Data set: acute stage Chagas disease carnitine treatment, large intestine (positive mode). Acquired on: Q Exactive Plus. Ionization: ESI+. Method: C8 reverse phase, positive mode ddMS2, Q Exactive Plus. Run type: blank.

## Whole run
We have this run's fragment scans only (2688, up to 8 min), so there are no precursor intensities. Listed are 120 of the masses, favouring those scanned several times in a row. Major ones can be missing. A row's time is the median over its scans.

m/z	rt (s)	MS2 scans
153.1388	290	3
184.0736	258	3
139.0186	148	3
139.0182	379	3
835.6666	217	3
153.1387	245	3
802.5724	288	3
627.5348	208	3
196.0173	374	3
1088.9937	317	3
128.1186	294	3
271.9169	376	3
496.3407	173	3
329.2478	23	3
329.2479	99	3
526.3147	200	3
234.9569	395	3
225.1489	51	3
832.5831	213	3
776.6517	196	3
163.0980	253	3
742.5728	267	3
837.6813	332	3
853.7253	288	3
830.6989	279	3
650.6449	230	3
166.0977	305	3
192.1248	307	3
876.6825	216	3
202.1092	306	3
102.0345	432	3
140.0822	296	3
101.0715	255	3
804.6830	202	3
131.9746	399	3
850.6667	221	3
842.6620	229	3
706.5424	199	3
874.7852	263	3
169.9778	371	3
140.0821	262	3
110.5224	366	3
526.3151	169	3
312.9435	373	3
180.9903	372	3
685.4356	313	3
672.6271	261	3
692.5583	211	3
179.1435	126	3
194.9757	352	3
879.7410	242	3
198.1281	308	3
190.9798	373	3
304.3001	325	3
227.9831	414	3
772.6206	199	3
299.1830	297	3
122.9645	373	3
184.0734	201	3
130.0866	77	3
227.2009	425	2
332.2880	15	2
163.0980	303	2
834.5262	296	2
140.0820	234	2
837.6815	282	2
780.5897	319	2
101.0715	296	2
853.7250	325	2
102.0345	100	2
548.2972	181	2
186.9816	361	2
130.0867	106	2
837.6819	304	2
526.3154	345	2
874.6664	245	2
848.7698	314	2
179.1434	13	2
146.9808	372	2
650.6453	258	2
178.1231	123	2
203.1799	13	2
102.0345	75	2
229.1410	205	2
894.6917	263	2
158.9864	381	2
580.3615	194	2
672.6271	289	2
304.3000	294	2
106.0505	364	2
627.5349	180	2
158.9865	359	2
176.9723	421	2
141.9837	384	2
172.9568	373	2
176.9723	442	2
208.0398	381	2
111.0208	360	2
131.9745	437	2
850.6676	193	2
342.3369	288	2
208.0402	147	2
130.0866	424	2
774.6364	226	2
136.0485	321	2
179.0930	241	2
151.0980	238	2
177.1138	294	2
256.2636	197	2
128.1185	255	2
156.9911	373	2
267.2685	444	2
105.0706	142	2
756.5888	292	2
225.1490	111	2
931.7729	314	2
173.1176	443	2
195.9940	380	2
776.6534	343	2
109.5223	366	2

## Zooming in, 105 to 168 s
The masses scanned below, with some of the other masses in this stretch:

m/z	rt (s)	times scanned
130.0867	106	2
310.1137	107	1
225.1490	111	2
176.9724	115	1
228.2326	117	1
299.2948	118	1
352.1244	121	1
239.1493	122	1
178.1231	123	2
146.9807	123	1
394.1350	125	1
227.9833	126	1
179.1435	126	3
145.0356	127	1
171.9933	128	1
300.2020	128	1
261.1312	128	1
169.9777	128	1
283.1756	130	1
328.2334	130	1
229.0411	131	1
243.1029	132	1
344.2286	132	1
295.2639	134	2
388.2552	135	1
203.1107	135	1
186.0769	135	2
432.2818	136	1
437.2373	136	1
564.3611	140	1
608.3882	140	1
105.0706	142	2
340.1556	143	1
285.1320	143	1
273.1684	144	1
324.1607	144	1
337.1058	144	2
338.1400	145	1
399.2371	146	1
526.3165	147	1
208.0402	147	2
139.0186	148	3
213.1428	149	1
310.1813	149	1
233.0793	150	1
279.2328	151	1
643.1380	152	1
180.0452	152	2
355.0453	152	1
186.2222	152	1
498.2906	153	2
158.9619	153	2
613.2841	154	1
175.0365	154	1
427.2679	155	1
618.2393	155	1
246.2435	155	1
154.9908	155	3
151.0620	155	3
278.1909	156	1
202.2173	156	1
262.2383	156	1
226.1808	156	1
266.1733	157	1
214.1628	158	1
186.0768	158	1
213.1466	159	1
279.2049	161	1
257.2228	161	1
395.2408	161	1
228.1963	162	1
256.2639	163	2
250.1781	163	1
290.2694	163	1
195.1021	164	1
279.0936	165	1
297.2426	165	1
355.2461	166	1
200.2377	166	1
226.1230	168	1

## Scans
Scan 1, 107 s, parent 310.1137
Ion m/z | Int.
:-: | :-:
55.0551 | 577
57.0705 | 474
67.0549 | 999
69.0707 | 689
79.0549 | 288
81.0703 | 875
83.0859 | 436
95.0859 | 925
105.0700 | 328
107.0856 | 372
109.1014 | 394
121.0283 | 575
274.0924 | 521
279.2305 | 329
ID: Ion C11H20NO9+, likely [M+H]+ of C11H19NO9; structure open. Estimated probability 0.94. Likely class: Organooxygen compounds.
Fragment ions: 55.0551: C4H7+; 57.0705: C4H9+; 67.0549: C5H7+; 69.0707: C5H9+; 79.0549: C6H7+; 81.0703: C6H9+; 83.0859: C6H11+; 95.0859: C7H11+; 105.0700: C8H9+; 107.0856: C8H11+; 109.1014: C8H13+; 121.0283: C7H5O2+; 274.0924: C11H16NO7+

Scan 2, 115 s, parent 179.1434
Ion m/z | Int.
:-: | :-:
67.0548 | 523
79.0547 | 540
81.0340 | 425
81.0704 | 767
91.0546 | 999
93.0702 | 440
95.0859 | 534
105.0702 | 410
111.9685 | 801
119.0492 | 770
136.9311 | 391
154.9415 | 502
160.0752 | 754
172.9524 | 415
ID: Ion formula C12H19O+; adduct and structure open. Estimated probability 0.98.
Fragment ions: 67.0548: C5H7+; 79.0547: C6H7+; 81.0340: C5H5O+; 81.0704: C6H9+; 91.0546: C7H7+; 93.0702: C7H9+; 95.0859: C7H11+; 105.0702: C8H9+

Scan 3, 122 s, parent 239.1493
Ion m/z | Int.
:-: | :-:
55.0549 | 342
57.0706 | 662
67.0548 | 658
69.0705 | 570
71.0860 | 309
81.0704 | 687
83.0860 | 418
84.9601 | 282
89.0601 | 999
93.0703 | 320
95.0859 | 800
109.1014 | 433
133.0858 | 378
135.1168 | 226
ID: Ion formula C10H23O6+; adduct and structure open. Estimated probability 0.98.
Fragment ions: 55.0549: C4H7+; 57.0706: C4H9+; 67.0548: C5H7+; 69.0705: C5H9+; 71.0860: C5H11+; 81.0704: C6H9+; 83.0860: C6H11+; 89.0601: C4H9O2+; 93.0703: C7H9+; 95.0859: C7H11+; 109.1014: C8H13+; 133.0858: C6H13O3+

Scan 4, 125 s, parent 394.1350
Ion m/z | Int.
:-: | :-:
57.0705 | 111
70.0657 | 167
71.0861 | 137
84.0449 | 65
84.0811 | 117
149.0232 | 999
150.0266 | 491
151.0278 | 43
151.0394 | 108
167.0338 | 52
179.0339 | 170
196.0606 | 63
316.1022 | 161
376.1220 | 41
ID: Ion C15H24NO11+, likely [M+H]+ of C15H23NO11; structure open. Estimated probability 0.82.
Fragment ions: 57.0705: C4H9+; 70.0657: C4H8N+; 71.0861: C5H11+; 84.0449: C4H6NO+; 84.0811: C5H10N+; 149.0232: C8H5O3+; 151.0394: C8H7O3+; 167.0338: C8H7O4+; 179.0339: C9H7O4+; 196.0606: C9H10NO4+
Possible structures for C15H23NO11 [M+H]+ (probability): 0.10 CC(=O)NC1C(O)CC(O)(C(=O)O)OC1C(OC(C)=O)C(O)COC(C)=O; 0.04 CC(=O)NC(C(O)CC(=O)C(=O)O)C(O)C(OC(C)=O)C(O)COC(C)=O; 0.04 CC(=O)NC1C(O)CC(O)(C(=O)O)OC1C(O)C(COC(C)=O)OC(C)=O; 0.82 none of these

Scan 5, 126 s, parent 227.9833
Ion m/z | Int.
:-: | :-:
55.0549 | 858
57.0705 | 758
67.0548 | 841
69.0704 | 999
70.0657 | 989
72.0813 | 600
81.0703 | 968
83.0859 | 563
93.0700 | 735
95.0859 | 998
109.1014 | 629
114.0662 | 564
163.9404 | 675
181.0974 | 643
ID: Likely inorganic or metal-containing ion. This scan alone may not settle the call. Estimated probability 0.78.

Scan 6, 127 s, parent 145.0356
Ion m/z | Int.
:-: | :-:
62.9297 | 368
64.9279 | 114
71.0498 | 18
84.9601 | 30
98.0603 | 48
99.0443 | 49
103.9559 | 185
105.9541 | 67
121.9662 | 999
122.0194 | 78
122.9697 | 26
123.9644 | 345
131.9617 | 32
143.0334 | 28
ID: Likely inorganic or metal-containing ion. This scan alone may not settle the call. Estimated probability 0.78.

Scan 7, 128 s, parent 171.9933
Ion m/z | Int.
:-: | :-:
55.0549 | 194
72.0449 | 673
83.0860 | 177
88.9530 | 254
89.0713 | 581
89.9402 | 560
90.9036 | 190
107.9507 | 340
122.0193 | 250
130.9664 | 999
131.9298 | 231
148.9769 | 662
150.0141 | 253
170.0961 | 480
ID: Likely inorganic or metal-containing ion. This scan alone may not settle the call. Estimated probability 0.78.

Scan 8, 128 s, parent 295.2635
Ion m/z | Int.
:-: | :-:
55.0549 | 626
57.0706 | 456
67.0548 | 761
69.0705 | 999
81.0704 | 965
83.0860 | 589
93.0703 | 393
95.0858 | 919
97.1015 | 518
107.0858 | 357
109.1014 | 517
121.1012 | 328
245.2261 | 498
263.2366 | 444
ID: [M+H-H2O]+ of FA 18:1;O methyl ester, C19H36O3; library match, given at the level the spectrum supports.
Fragment ions: 55.0549: C4H7+; 57.0706: C4H9+; 67.0548: C5H7+; 69.0705: C5H9+; 81.0704: C6H9+; 83.0860: C6H11+; 93.0703: C7H9+; 95.0858: C7H11+; 97.1015: C7H13+; 107.0858: C8H11+; 109.1014: C8H13+; 121.1012: C9H13+; 245.2261: C18H29+

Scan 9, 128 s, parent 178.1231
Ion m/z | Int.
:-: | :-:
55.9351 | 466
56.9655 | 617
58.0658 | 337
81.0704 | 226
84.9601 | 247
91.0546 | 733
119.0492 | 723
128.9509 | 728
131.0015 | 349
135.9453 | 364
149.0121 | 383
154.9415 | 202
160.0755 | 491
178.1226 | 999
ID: Ion formula probably C11H16NO+. Some main peaks are unassigned, so the spectrum may be mixed.

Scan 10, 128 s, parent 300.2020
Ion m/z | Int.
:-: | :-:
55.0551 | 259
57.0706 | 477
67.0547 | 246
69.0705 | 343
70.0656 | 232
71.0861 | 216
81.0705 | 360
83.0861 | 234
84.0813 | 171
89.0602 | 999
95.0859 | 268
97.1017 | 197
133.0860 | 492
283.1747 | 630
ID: Ion formula probably C12H30NO7+. Estimated probability 0.84.
Fragment ions: 55.0551: C4H7+; 57.0706: C4H9+; 67.0547: C5H7+; 69.0705: C5H9+; 70.0656: C4H8N+; 71.0861: C5H11+; 81.0705: C6H9+; 83.0861: C6H11+; 84.0813: C5H10N+; 89.0602: C4H9O2+; 95.0859: C7H11+; 97.1017: C7H13+; 133.0860: C6H13O3+
Possible structures for C12H26O7 [M+NH4]+ (probability): 0.22 Hexaethylene glycol, OCCOCCOCCOCCOCCOCCO; 0.78 none of these

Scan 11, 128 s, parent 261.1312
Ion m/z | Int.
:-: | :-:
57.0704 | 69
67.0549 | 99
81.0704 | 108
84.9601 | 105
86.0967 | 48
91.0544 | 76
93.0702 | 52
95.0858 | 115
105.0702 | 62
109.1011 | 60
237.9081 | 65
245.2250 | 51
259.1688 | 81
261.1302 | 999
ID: Small ions: 109.1011 C8H13+, 105.0702 C8H9+, 95.0858 C7H11+, 93.0702 C7H9+, 91.0544 C7H7+, 86.0967 C5H12N+, 81.0704 C6H9+, 67.0549 C5H7+, 57.0704 C4H9+.

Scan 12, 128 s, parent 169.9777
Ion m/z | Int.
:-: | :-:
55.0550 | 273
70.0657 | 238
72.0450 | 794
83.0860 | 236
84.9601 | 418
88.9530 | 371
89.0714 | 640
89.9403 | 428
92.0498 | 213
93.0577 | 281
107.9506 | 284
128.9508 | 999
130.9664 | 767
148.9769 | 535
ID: Likely inorganic or metal-containing ion. Estimated probability 0.80.

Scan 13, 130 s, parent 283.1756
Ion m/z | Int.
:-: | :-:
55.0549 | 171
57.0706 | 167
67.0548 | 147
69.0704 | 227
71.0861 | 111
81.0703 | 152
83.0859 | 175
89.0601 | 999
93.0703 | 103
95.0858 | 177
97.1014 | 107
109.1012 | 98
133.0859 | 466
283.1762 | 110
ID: C12H26O7, seen as [M+H]+; assigned to Hexaethylene glycol, OCCOCCOCCOCCOCCOCCO. Estimated probability 0.92. Likely class: Organooxygen compounds.
Fragment ions: 55.0549: C4H7+; 57.0706: C4H9+; 67.0548: C5H7+; 69.0704: C5H9+; 71.0861: C5H11+; 81.0703: C6H9+; 83.0859: C6H11+; 89.0601: C4H9O2+ (piece *CCOCCO); 93.0703: C7H9+; 95.0858: C7H11+; 97.1014: C7H13+; 109.1012: C8H13+; 133.0859: C6H13O3+ (piece *CCOCCOCCO); 283.1762: precursor
Possible structures for C12H26O7 [M+H]+ (probability): 0.92 Hexaethylene glycol, OCCOCCOCCOCCOCCOCCO; 0.08 none of these

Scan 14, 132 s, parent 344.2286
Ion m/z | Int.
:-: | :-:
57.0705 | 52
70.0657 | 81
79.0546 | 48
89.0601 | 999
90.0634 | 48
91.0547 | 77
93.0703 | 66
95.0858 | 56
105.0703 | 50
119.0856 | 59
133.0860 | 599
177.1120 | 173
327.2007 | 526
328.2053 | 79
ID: C14H30O8, seen as [M+NH4]+; assigned to heptaethylene glycol, OCCOCCOCCOCCOCCOCCOCCO. Estimated probability 0.92. Likely class: Organooxygen compounds.
Fragment ions: 57.0705: C4H9+; 79.0546: C6H7+; 89.0601: C4H9O2+ (piece *CCOCCO); 91.0547: C7H7+; 93.0703: C7H9+; 95.0858: C7H11+; 105.0703: C8H9+; 119.0856: C9H11+; 133.0860: C6H13O3+ (piece *CCOCCOCCO); 177.1120: C8H17O4+ (piece *CCOCCOCCOCCO)
Possible structures for C14H30O8 [M+NH4]+ (probability): 0.92 heptaethylene glycol, OCCOCCOCCOCCOCCOCCOCCO; 0.08 none of these

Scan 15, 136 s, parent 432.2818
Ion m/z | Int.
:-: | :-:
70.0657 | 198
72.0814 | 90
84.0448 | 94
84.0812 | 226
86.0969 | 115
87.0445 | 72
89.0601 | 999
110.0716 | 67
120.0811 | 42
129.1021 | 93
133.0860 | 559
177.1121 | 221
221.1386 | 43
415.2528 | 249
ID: Ion formula C18H42NO10+; adduct and structure open. Estimated probability 1.00.
Fragment ions: 87.0445: C4H7O2+; 89.0601: C4H9O2+; 133.0860: C6H13O3+; 177.1121: C8H17O4+; 221.1386: C10H21O5+

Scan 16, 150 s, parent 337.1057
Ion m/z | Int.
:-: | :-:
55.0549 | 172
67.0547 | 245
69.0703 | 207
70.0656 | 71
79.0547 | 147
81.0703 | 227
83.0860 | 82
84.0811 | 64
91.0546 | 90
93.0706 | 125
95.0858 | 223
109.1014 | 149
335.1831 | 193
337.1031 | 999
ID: Small ions: 109.1014 C8H13+, 95.0858 C7H11+, 93.0706 C7H9+, 91.0546 C7H7+, 84.0811 C5H10N+, 83.0860 C6H11+, 81.0703 C6H9+, 79.0547 C6H7+, 70.0656 C4H8N+, 69.0703 C5H9+, 67.0547 C5H7+, 55.0549 C4H7+.

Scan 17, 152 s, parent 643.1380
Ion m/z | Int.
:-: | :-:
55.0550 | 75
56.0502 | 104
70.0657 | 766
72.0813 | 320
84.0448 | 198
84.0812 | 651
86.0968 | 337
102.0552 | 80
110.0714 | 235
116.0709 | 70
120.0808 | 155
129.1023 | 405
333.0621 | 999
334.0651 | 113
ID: Small ions: 129.1023 C6H13N2O+, 120.0808 C8H10N+, 116.0709 C5H10NO2+, 110.0714 C5H8N3+, 102.0552 C4H8NO2+, 86.0968 C5H12N+, 84.0812 C5H10N+, 84.0448 C4H6NO+, 72.0813 C4H10N+, 70.0657 C4H8N+.

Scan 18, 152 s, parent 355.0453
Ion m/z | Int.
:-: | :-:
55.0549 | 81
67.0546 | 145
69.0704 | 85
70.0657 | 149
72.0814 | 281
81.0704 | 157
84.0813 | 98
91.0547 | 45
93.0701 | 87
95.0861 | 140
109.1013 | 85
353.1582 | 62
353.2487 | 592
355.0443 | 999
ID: Small ions: 109.1013 C8H13+, 95.0861 C7H11+, 93.0701 C7H9+, 91.0547 C7H7+, 84.0813 C5H10N+, 81.0704 C6H9+, 72.0814 C4H10N+, 70.0657 C4H8N+, 69.0704 C5H9+, 67.0546 C5H7+, 55.0549 C4H7+.

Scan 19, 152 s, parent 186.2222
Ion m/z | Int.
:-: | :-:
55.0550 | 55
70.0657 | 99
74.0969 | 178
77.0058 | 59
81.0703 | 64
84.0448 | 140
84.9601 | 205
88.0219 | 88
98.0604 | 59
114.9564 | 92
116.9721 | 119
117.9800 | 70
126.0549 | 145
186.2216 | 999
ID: Ion formula probably C12H28N+. This scan alone may not settle the call.

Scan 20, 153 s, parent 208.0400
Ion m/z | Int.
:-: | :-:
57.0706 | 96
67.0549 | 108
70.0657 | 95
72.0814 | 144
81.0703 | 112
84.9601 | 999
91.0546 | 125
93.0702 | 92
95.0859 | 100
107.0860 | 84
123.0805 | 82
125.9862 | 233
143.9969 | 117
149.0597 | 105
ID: Small ions: 72.0814 C4H10N+, 70.0657 C4H8N+, 57.0706 C4H9+.

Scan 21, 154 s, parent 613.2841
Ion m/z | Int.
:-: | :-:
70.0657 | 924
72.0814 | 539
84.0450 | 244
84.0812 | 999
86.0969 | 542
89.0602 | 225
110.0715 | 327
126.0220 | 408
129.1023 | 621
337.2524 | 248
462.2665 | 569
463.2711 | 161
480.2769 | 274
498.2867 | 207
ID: Tentatively 3-Sulfocholyltaurine, CC(CCC(=O)NCCS(=O)(=O)O)C1CCC2C3C(O)CC4CC(OS(=O)(=O)O)CCC4(C)C3CC(O)C12C or a related isomer (C26H45NO10S2, [M+NH4]+). Estimated probability 0.52. Likely class: Steroids and steroid derivatives. This scan alone may not settle the call.
Fragment ions: 70.0657: C4H8N+; 72.0814: C4H10N+; 84.0450: C4H6NO+; 84.0812: C5H10N+; 86.0969: C5H12N+; 89.0602: C4H9O2+; 126.0220: C2H8NO3S+; 129.1023: C6H13N2O+
Possible structures for C26H45NO10S2 [M+NH4]+ (probability): 0.13 3-Sulfocholyltaurine, CC(CCC(=O)NCCS(=O)(=O)O)C1CCC2C3C(O)CC4CC(OS(=O)(=O)O)CCC4(C)C3CC(O)C12C; 0.06 CC(CCC(=O)NCCS(=O)(=O)O)C1CCC2C3C(OS(=O)(=O)O)CC4CC(O)CCC4(C)C3CC(O)C12C; 0.04 CC(CCC(=O)NCCS(=O)(=O)O)C1CCC2C3C(OS(=O)(=O)O)C(O)C4CC(O)CCC4(C)C3CCC12C; 0.77 none of these

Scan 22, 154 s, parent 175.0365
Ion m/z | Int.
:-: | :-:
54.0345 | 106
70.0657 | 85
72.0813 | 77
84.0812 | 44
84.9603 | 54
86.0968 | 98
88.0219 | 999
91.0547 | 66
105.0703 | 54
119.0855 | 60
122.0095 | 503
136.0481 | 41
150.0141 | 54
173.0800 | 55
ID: Ion formula probably C6H11N2S2+. The call may need more than this one scan. Estimated probability 0.58.
Fragment ions: 54.0345: C3H4N+; 70.0657: C4H8N+; 72.0813: C4H10N+; 84.0812: C5H10N+; 88.0219: C3H6NS+; 122.0095: C3H8NS2+

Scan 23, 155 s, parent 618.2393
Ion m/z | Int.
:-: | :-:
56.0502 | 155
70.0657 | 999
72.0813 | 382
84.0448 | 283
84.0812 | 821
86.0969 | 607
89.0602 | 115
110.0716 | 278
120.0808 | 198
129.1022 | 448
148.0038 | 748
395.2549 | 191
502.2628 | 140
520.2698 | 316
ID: Appears at about the same time as scan 21, and the two masses fit one molecule, C26H45NO10S2, as [M+NH4]+ there and [M+Na]+ here. The ion is then C26H45NNaO10S2+.
Fragment ions: 56.0502: C3H6N+; 70.0657: C4H8N+; 72.0813: C4H10N+; 84.0448: C4H6NO+; 84.0812: C5H10N+; 86.0969: C5H12N+; 89.0602: C4H9O2+; 120.0808: C8H10N+

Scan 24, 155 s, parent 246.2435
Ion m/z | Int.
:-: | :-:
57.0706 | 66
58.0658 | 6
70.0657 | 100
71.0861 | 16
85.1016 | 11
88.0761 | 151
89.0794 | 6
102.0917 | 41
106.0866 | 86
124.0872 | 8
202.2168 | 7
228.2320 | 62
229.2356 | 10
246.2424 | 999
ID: Ion formula C14H32NO2+; adduct and structure open. Estimated probability 1.00.
Fragment ions: 57.0706: C4H9+; 71.0861: C5H11+; 85.1016: C6H13+; 202.2168: C12H28NO+; 228.2320: C14H30NO+; 246.2424: precursor

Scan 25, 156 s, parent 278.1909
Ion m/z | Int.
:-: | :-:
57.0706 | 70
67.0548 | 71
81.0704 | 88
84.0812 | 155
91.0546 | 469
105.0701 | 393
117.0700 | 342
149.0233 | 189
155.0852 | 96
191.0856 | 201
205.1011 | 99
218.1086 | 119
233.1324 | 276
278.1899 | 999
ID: Ion formula C20H24N+; adduct and structure open. Estimated probability 1.00.
Fragment ions: 57.0706: C4H9+; 67.0548: C5H7+; 81.0704: C6H9+; 84.0812: C5H10N+; 91.0546: C7H7+; 105.0701: C8H9+; 117.0700: C9H9+; 155.0852: C12H11+; 191.0856: C15H11+; 205.1011: C16H13+; 218.1086: C17H14+•; 233.1324: C18H17+; 278.1899: precursor

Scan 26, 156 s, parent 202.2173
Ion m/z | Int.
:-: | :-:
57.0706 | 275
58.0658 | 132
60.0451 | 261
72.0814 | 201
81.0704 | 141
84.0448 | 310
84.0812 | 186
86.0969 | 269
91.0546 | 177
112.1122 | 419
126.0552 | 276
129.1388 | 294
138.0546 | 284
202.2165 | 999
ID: Small ions: 129.1388 C7H17N2+, 86.0969 C5H12N+, 72.0814 C4H10N+, 58.0658 C3H8N+, 57.0706 C4H9+.

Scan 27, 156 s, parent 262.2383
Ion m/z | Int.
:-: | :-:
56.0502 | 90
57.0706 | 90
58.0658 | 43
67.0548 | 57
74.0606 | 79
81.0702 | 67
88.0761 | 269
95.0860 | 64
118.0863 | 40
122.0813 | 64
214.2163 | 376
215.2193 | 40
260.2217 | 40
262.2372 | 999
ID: Small ions: 122.0813 C4H12NO3+, 118.0863 C5H12NO2+, 88.0761 C4H10NO+, 74.0606 C3H8NO+, 58.0658 C3H8N+.

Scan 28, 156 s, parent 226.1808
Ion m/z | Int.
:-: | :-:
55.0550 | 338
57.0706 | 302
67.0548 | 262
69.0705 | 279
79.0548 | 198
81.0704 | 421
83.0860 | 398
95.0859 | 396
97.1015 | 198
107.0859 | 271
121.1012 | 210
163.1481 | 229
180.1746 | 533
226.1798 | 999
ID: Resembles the [M+H-H2O]+ spectrum of FA 13:1;O2 (m/z 227.1642); the precursor differs by +HN -O. (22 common, 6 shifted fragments) Ion formula C13H24NO2+. Reads as O replaced by NH (such as acid to amide). Treat the relationship as a lead only.
Fragment ions: 55.0550: C4H7+; 57.0706: C4H9+; 67.0548: C5H7+; 69.0705: C5H9+; 79.0548: C6H7+; 81.0704: C6H9+; 83.0860: C6H11+; 95.0859: C7H11+; 97.1015: C7H13+; 107.0859: C8H11+; 121.1012: C9H13+; 163.1481: C12H19+; 180.1746: C12H22N+; 226.1798: precursor

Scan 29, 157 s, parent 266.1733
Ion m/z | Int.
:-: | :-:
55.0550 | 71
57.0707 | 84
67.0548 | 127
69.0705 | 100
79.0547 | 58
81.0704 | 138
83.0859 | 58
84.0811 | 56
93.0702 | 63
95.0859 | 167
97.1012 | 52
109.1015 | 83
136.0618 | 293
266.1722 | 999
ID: Ion formula C13H25NNaO3+; adduct and structure open. This ion alone may not settle the call. Estimated probability 0.96.
Fragment ions: 55.0550: C4H7+; 57.0707: C4H9+; 67.0548: C5H7+; 69.0705: C5H9+; 79.0547: C6H7+; 81.0704: C6H9+; 83.0859: C6H11+; 84.0811: C5H10N+; 93.0702: C7H9+; 95.0859: C7H11+; 97.1012: C7H13+; 109.1015: C8H13+; 266.1722: precursor

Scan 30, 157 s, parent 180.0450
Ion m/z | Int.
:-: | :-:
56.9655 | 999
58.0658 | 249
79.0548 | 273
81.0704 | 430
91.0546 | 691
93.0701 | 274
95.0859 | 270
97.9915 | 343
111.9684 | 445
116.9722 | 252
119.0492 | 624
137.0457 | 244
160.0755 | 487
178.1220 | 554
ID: Likely inorganic or metal-containing ion. This scan alone may not settle the call. Estimated probability 0.78.

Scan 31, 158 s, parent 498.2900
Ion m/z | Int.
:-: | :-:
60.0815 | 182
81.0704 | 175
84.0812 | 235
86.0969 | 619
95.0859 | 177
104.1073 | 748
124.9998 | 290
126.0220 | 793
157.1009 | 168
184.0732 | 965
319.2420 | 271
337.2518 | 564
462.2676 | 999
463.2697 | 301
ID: The ion is best explained as C26H44NO6S+.
Fragment ions: 60.0815: C3H10N+; 81.0704: C6H9+; 84.0812: C5H10N+; 86.0969: C5H12N+; 95.0859: C7H11+; 104.1073: C5H14NO+; 126.0220: C2H8NO3S+; 157.1009: C12H13+; 319.2420: C24H31+; 462.2676: C26H40NO4S+

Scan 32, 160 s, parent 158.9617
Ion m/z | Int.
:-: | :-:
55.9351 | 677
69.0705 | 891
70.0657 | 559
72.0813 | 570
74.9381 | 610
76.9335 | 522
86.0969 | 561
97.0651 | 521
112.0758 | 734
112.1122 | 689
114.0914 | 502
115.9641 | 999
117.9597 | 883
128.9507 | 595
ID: Precursor loses CH2O to 128.9507.

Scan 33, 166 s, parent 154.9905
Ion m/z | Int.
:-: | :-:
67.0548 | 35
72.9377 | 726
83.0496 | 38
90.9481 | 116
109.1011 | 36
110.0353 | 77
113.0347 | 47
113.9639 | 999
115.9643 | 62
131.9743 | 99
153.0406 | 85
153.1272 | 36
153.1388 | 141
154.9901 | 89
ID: Reads as iron adduct ion (FeC4H7N2O+). Estimated probability 0.94.

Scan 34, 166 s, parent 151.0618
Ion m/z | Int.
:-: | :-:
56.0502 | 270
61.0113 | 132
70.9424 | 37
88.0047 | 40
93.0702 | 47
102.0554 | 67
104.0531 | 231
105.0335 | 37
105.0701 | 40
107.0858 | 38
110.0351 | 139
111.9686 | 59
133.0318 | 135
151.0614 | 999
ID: Ion formula C6H7N4O+; adduct and structure open.

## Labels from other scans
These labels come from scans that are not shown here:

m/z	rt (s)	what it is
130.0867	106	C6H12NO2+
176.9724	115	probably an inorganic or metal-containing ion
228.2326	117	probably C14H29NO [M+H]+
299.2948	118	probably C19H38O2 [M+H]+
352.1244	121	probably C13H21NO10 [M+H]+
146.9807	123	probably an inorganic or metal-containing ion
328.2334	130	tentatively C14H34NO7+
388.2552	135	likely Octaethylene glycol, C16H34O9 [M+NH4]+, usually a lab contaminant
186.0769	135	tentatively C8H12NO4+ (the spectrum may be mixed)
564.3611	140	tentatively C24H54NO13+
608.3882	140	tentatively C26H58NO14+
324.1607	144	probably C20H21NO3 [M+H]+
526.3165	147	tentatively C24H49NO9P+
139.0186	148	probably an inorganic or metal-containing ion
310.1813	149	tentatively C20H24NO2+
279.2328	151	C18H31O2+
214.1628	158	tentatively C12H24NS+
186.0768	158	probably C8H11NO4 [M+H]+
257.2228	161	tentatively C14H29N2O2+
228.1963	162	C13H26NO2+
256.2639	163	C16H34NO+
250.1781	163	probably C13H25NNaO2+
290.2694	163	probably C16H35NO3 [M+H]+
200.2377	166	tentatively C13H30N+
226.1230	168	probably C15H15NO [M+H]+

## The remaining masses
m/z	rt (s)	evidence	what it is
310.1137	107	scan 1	probably C11H19NO9 [M+H]+
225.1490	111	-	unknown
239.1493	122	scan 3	C10H23O6+
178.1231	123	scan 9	tentatively C11H16NO+ (the spectrum may be mixed)
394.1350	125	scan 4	probably C15H23NO11 [M+H]+
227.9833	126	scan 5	probably an inorganic or metal-containing ion
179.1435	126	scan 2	C12H19O+
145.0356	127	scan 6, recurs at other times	probably an inorganic or metal-containing ion (perhaps background, or a peak's tail)
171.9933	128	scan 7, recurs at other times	probably an inorganic or metal-containing ion (perhaps background, or a peak's tail)
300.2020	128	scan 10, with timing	probably [M+NH4]+ of the molecule that gives 283.1756 (Hexaethylene glycol), usually a lab contaminant
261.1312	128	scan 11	unknown
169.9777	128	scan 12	probably an inorganic or metal-containing ion
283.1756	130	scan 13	Hexaethylene glycol, C12H26O7 [M+H]+, usually a lab contaminant
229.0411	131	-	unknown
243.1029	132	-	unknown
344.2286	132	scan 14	heptaethylene glycol, C14H30O8 [M+NH4]+, usually a lab contaminant
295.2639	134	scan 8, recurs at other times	putatively FA 18:1;O methyl ester, C19H36O3 [M+H-H2O]+ (perhaps background, or a peak's tail)
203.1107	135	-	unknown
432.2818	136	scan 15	C18H42NO10+
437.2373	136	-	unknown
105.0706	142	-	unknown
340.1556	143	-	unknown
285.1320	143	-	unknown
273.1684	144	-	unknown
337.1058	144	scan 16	unknown
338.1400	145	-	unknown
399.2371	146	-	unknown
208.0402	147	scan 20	unknown
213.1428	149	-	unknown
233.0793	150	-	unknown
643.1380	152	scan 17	unknown
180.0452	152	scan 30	probably an inorganic or metal-containing ion
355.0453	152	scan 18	unknown
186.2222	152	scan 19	tentatively C12H28N+
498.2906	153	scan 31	C26H44NO6S+
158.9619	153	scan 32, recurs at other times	unknown (perhaps background, or a peak's tail)
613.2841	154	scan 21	tentatively 3-Sulfocholyltaurine or an isomer, C26H45NO10S2 [M+NH4]+
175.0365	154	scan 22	tentatively C6H11N2S2+
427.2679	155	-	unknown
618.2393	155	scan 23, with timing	probably [M+Na]+ of the molecule that gives 613.2841 (tentatively 3-Sulfocholyltaurine or an isomer)
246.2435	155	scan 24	C14H32NO2+
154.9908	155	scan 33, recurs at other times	probably an iron adduct ion (perhaps background, or a peak's tail)
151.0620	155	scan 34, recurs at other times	probably C6H7N4O+ (perhaps background, or a peak's tail)
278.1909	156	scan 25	C20H24N+
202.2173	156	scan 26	unknown
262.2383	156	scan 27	unknown
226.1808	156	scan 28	C13H24NO2+
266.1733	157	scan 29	probably C13H25NNaO3+
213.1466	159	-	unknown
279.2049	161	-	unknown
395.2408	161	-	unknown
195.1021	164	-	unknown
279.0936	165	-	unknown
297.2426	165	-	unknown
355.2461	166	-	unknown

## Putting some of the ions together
- At 130 s, 2 masses probably come from one molecule, Hexaethylene glycol (C12H26O7), usually a lab contaminant: 283.1756 [M+H]+ and 300.2020 [M+NH4]+.
- At 154 s, 2 masses probably come from one molecule, tentatively 3-Sulfocholyltaurine or an isomer (C26H45NO10S2): 613.2841 [M+NH4]+ and 618.2393 [M+Na]+.